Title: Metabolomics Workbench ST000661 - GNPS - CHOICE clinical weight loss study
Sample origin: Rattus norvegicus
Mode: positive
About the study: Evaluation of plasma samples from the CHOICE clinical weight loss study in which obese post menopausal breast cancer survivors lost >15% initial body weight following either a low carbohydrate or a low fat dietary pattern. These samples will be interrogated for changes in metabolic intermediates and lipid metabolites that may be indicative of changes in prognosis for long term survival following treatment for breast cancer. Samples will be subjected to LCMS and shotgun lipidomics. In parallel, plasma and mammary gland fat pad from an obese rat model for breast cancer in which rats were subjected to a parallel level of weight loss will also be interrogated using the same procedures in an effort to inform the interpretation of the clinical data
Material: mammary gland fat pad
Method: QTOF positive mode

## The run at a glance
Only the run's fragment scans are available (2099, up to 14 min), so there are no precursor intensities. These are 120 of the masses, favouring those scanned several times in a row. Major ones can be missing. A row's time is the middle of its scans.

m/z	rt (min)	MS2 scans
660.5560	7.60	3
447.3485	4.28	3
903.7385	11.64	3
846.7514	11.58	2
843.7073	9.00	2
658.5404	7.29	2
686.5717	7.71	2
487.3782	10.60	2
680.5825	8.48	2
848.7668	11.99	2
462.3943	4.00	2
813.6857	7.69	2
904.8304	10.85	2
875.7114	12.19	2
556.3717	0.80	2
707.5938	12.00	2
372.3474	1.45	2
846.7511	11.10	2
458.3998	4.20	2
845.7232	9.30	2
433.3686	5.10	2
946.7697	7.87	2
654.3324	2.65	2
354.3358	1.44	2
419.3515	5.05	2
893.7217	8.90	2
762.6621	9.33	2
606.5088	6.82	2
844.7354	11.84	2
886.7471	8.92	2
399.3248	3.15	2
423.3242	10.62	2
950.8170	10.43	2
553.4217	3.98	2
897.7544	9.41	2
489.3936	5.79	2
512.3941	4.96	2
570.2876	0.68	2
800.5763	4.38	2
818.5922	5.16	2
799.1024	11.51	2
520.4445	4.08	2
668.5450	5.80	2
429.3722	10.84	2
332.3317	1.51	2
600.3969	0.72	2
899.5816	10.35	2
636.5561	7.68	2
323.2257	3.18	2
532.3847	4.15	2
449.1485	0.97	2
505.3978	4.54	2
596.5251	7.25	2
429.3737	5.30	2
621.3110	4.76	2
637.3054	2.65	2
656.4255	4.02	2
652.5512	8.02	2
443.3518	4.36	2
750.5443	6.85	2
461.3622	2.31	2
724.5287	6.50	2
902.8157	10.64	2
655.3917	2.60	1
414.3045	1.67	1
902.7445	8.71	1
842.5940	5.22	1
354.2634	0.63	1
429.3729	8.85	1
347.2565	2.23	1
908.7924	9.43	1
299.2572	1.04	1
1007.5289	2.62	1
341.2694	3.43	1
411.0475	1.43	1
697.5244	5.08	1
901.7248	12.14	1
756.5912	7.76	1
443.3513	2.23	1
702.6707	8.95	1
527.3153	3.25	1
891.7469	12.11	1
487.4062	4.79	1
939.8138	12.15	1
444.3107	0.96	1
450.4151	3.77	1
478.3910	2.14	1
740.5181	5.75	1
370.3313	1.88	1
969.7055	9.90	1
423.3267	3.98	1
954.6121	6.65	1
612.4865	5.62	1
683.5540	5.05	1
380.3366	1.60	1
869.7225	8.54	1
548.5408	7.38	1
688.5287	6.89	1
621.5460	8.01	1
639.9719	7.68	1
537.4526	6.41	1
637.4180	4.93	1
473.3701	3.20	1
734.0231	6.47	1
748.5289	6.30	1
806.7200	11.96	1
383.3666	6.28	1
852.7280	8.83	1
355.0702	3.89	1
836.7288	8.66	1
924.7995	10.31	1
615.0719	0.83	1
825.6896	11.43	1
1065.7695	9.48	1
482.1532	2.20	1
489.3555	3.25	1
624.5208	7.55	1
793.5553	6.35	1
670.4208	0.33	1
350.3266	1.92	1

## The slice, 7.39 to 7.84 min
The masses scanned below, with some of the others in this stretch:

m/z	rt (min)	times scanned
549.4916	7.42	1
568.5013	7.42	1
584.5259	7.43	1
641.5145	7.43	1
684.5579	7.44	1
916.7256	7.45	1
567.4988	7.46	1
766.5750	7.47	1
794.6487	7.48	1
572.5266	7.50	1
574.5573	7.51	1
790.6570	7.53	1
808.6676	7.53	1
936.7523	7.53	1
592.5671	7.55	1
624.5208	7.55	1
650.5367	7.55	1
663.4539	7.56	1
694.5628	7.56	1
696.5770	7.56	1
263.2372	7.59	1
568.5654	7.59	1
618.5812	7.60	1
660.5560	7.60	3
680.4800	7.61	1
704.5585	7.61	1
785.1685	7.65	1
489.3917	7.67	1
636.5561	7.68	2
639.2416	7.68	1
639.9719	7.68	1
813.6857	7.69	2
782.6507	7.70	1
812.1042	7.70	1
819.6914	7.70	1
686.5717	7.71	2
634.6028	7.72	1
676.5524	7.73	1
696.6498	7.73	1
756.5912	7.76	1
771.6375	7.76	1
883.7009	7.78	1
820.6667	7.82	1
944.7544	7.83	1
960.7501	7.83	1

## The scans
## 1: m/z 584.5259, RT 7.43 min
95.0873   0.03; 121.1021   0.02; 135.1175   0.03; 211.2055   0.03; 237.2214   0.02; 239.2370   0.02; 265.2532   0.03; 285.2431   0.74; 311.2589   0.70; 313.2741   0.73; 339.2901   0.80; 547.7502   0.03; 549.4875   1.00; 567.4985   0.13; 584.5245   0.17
Lipid: DG 32:1 (C35H66O5, [M+NH4]+).

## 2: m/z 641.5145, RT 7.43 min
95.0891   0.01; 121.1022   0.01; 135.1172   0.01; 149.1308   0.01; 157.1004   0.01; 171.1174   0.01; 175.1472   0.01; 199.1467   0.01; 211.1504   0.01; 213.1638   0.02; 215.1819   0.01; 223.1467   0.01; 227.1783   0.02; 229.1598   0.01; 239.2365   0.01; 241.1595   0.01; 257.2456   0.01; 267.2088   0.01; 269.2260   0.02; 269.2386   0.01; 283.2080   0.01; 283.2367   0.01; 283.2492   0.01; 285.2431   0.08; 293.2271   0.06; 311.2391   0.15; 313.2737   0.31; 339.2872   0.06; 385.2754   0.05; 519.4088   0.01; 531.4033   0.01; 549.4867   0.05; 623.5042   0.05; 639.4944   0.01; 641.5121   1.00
Fragments: 313.2737 C19H37O3+, 311.2391 C22H31O+. The ion is C41H69O5+. (p = 1.00) Class: Glycerolipids.

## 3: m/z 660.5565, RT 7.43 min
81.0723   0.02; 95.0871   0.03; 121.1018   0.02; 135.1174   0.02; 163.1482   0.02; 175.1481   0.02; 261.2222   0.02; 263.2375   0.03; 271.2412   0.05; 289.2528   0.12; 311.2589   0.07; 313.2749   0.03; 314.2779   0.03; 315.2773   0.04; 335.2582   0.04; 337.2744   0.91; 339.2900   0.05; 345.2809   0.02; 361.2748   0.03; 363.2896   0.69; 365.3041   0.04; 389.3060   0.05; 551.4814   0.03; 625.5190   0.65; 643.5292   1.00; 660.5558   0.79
diacylglycerol; DG 18:2_20:3; C41H70O5; [M+NH4]+. Chain lengths come from the fragments; sn-positions and double-bond positions are open.

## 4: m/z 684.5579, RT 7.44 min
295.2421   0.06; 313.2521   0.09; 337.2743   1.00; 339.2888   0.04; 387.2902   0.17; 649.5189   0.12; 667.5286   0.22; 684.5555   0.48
Peaks explained: 667.5286 C43H71O5+, 649.5189 C43H69O4+, 387.2902 C25H39O3+, 337.2743 C21H37O3+, 313.2521 C22H33O+, 295.2421 C22H31+. Level 3: DG 18:2_22:5 | C43H70O5 | [M+NH4]+. Double-bond positions are not determined.

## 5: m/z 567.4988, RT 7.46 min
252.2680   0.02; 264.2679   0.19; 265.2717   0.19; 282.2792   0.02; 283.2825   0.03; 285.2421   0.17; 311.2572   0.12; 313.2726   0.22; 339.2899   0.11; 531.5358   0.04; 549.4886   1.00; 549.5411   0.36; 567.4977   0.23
Elutes with scan 1, and together they fit one molecule, C35H66O5, as [M+NH4]+ there and [M+H]+ here. So this ion is probably C35H67O5+.

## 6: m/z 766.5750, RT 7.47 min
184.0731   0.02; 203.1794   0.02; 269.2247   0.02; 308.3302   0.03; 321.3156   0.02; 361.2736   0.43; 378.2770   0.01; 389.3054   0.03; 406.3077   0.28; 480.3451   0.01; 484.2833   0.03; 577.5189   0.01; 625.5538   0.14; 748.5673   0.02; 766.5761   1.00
Fragment formulas: 625.5538 C42H73O3+, 484.2833 C25H43NO6P+, 406.3077 C21H45NO4P+, 389.3054 C25H41O3+, 361.2736 C23H37O3+, 308.3302 C21H42N+. The ion is C44H81NO7P+. (p = 0.98)

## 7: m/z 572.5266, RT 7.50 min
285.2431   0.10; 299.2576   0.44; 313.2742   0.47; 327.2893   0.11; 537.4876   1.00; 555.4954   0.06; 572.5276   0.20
Fragments are those of a diacylglycerol. Mass fits DG 15:0_16:0, C34H66O5, as [M+NH4]+.

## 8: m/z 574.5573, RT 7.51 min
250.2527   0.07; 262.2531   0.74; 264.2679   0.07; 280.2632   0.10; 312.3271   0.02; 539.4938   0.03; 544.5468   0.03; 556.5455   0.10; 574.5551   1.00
The ion is C38H72NO2+. (p = 1.00)

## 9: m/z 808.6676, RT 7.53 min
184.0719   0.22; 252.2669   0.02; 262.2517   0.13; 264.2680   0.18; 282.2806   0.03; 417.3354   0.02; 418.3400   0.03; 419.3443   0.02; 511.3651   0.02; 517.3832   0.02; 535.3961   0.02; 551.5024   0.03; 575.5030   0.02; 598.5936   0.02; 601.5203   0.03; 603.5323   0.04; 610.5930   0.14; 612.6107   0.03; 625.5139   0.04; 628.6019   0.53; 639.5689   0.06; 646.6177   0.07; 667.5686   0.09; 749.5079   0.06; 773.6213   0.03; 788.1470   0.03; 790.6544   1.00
Ion C48H90NO8+, likely [M+H]+ of C48H89NO8; structure open. (p = 0.90)

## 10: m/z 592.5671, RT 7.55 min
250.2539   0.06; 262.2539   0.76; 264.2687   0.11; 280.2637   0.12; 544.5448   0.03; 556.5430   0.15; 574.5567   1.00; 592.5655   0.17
Assigned ions: 574.5567 C38H72NO2+, 556.5430 C38H70NO+, 262.2539 C18H32N+. A weak lead: Cer 38:2;O2, C38H73NO3, [M+H]+. (p = 0.59)

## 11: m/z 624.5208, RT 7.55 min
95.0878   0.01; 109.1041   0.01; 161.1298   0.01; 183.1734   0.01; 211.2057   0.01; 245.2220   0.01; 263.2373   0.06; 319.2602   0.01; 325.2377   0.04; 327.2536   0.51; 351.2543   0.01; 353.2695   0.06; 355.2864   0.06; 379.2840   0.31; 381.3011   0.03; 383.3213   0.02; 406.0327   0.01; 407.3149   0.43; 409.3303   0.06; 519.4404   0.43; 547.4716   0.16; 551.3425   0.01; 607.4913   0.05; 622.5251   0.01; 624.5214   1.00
Ion C37H70NO6+, likely [M+NH4]+ of C37H66O6; structure open. (p = 0.91) Class: Glycerolipids.

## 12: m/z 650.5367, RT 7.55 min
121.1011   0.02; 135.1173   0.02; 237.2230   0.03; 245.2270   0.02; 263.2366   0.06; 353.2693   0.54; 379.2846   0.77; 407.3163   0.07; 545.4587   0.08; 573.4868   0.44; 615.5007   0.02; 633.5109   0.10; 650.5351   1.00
Ion formula probably C39H72NO6+.

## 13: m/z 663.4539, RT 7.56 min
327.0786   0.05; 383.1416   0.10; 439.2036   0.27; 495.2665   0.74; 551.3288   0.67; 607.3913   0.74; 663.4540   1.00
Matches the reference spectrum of Tris(2,4-di-tert-butylphenyl)phosphate. Formula C42H63O4P, ion [M+H]+, structure CC(C)(C)c1ccc(OP(=O)(Oc2ccc(C(C)(C)C)cc2C(C)(C)C)Oc2ccc(C(C)(C)C)cc2C(C)(C)C)c(C(C)(C)C)c1.

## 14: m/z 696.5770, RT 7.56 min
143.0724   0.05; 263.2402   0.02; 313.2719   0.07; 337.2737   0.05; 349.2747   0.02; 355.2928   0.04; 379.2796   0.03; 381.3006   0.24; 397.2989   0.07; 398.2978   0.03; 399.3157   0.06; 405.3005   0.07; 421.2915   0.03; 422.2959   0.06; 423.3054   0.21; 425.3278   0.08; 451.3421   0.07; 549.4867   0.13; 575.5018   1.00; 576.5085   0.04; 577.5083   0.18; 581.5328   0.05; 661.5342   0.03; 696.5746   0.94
Ion formula probably C41H78NO7+.

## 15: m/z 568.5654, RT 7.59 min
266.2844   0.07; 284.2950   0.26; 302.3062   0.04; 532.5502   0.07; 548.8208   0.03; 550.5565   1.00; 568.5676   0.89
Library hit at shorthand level: Cer 36:0;O2 | C36H73NO3 | [M+H]+.

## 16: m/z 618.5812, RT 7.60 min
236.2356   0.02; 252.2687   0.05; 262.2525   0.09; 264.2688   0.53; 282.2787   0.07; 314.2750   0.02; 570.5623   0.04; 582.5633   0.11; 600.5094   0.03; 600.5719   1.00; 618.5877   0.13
Level 3: Cer 18:1;O2/22:2 | C40H75NO3 | [M+H]+.

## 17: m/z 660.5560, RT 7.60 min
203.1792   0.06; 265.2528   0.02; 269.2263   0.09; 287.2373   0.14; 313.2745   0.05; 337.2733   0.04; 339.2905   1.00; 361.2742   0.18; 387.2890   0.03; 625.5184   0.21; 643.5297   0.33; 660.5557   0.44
Level 3: DG 18:1_20:4 | C41H70O5 | [M+NH4]+.

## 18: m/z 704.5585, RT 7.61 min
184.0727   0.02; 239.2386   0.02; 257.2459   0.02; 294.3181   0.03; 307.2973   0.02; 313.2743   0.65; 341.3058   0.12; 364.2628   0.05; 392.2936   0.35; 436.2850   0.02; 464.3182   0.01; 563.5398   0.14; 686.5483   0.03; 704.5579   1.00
Peaks explained: 563.5398 C37H71O3+, 392.2936 C20H43NO4P+, 313.2743 C19H37O3+. Ion C39H79NO7P+, likely [M+H]+ of C39H78NO7P; structure open. (p = 0.99)

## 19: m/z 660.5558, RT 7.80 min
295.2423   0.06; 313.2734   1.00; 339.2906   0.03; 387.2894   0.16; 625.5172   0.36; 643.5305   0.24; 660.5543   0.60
[M+NH4]+ of DG 16:0_22:5, C41H70O5 (rule-based lipid annotation). Chain lengths come from the fragments; sn-positions and double-bond positions are open.

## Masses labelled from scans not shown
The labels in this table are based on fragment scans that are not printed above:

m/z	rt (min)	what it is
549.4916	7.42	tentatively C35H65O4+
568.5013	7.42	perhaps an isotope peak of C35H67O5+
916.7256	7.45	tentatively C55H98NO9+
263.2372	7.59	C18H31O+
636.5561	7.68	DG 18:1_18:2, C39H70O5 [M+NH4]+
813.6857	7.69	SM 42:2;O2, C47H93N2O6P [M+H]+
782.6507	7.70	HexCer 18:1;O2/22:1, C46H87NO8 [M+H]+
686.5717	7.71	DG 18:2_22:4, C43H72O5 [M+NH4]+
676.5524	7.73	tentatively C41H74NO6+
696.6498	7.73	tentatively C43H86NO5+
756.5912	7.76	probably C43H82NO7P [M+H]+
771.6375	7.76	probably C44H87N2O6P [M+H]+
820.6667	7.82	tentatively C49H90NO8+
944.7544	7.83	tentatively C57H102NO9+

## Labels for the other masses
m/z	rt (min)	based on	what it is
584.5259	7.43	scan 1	DG 32:1, C35H66O5 [M+NH4]+
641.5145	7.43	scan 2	C41H69O5+
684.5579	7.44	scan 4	DG 18:2_22:5, C43H70O5 [M+NH4]+
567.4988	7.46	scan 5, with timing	probably [M+H]+ of the molecule that gives 584.5259 (DG 32:1)
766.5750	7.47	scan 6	C44H81NO7P+
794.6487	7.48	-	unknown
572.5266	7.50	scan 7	DG 15:0_16:0, C34H66O5 [M+NH4]+
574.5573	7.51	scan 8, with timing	probably [M+H-H2O]+ of the molecule that gives 592.5671 (tentatively Cer 38:2;O2)
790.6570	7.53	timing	probably [M+H-H2O]+ of the molecule that gives 808.6676 (C48H89NO8)
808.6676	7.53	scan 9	probably C48H89NO8 [M+H]+
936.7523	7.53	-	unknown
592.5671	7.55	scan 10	tentatively Cer 38:2;O2, C38H73NO3 [M+H]+
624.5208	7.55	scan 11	probably C37H66O6 [M+NH4]+
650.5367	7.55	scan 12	tentatively C39H72NO6+
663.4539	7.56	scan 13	putatively Tris(2,4-di-tert-butylphenyl)phosphate, C42H63O4P [M+H]+, usually a lab contaminant
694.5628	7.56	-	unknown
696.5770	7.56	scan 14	tentatively C41H78NO7+
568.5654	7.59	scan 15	putatively Cer 36:0;O2, C36H73NO3 [M+H]+
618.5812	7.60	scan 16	Cer 18:1;O2/22:2, C40H75NO3 [M+H]+
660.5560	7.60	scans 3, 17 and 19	DG 18:2_20:3, C41H70O5 [M+NH4]+
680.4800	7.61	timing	probably [M+NH4]+ of the molecule that gives 663.4539 (putatively Tris(2,4-di-tert-butylphenyl)phosphate), usually a lab contaminant
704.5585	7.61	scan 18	probably C39H78NO7P [M+H]+
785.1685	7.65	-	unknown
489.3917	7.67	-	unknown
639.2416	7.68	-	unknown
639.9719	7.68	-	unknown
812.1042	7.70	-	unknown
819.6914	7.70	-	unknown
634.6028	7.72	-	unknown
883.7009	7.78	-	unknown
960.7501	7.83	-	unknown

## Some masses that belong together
- At 7.43 min, 2 masses probably come from one molecule, DG 32:1 (C35H66O5): 584.5259 [M+NH4]+ and 567.4988 [M+H]+.
- At 7.53 min, 2 masses probably come from one molecule, C48H89NO8: 808.6676 [M+H]+ and 790.6570 [M+H-H2O]+.
- At 7.55 min, 2 masses probably come from one molecule, tentatively Cer 38:2;O2 (C38H73NO3): 592.5671 [M+H]+ and 574.5573 [M+H-H2O]+.
- At 7.56 min, 2 masses probably come from one molecule, putatively Tris(2,4-di-tert-butylphenyl)phosphate (C42H63O4P), usually a lab contaminant: 663.4539 [M+H]+ and 680.4800 [M+NH4]+.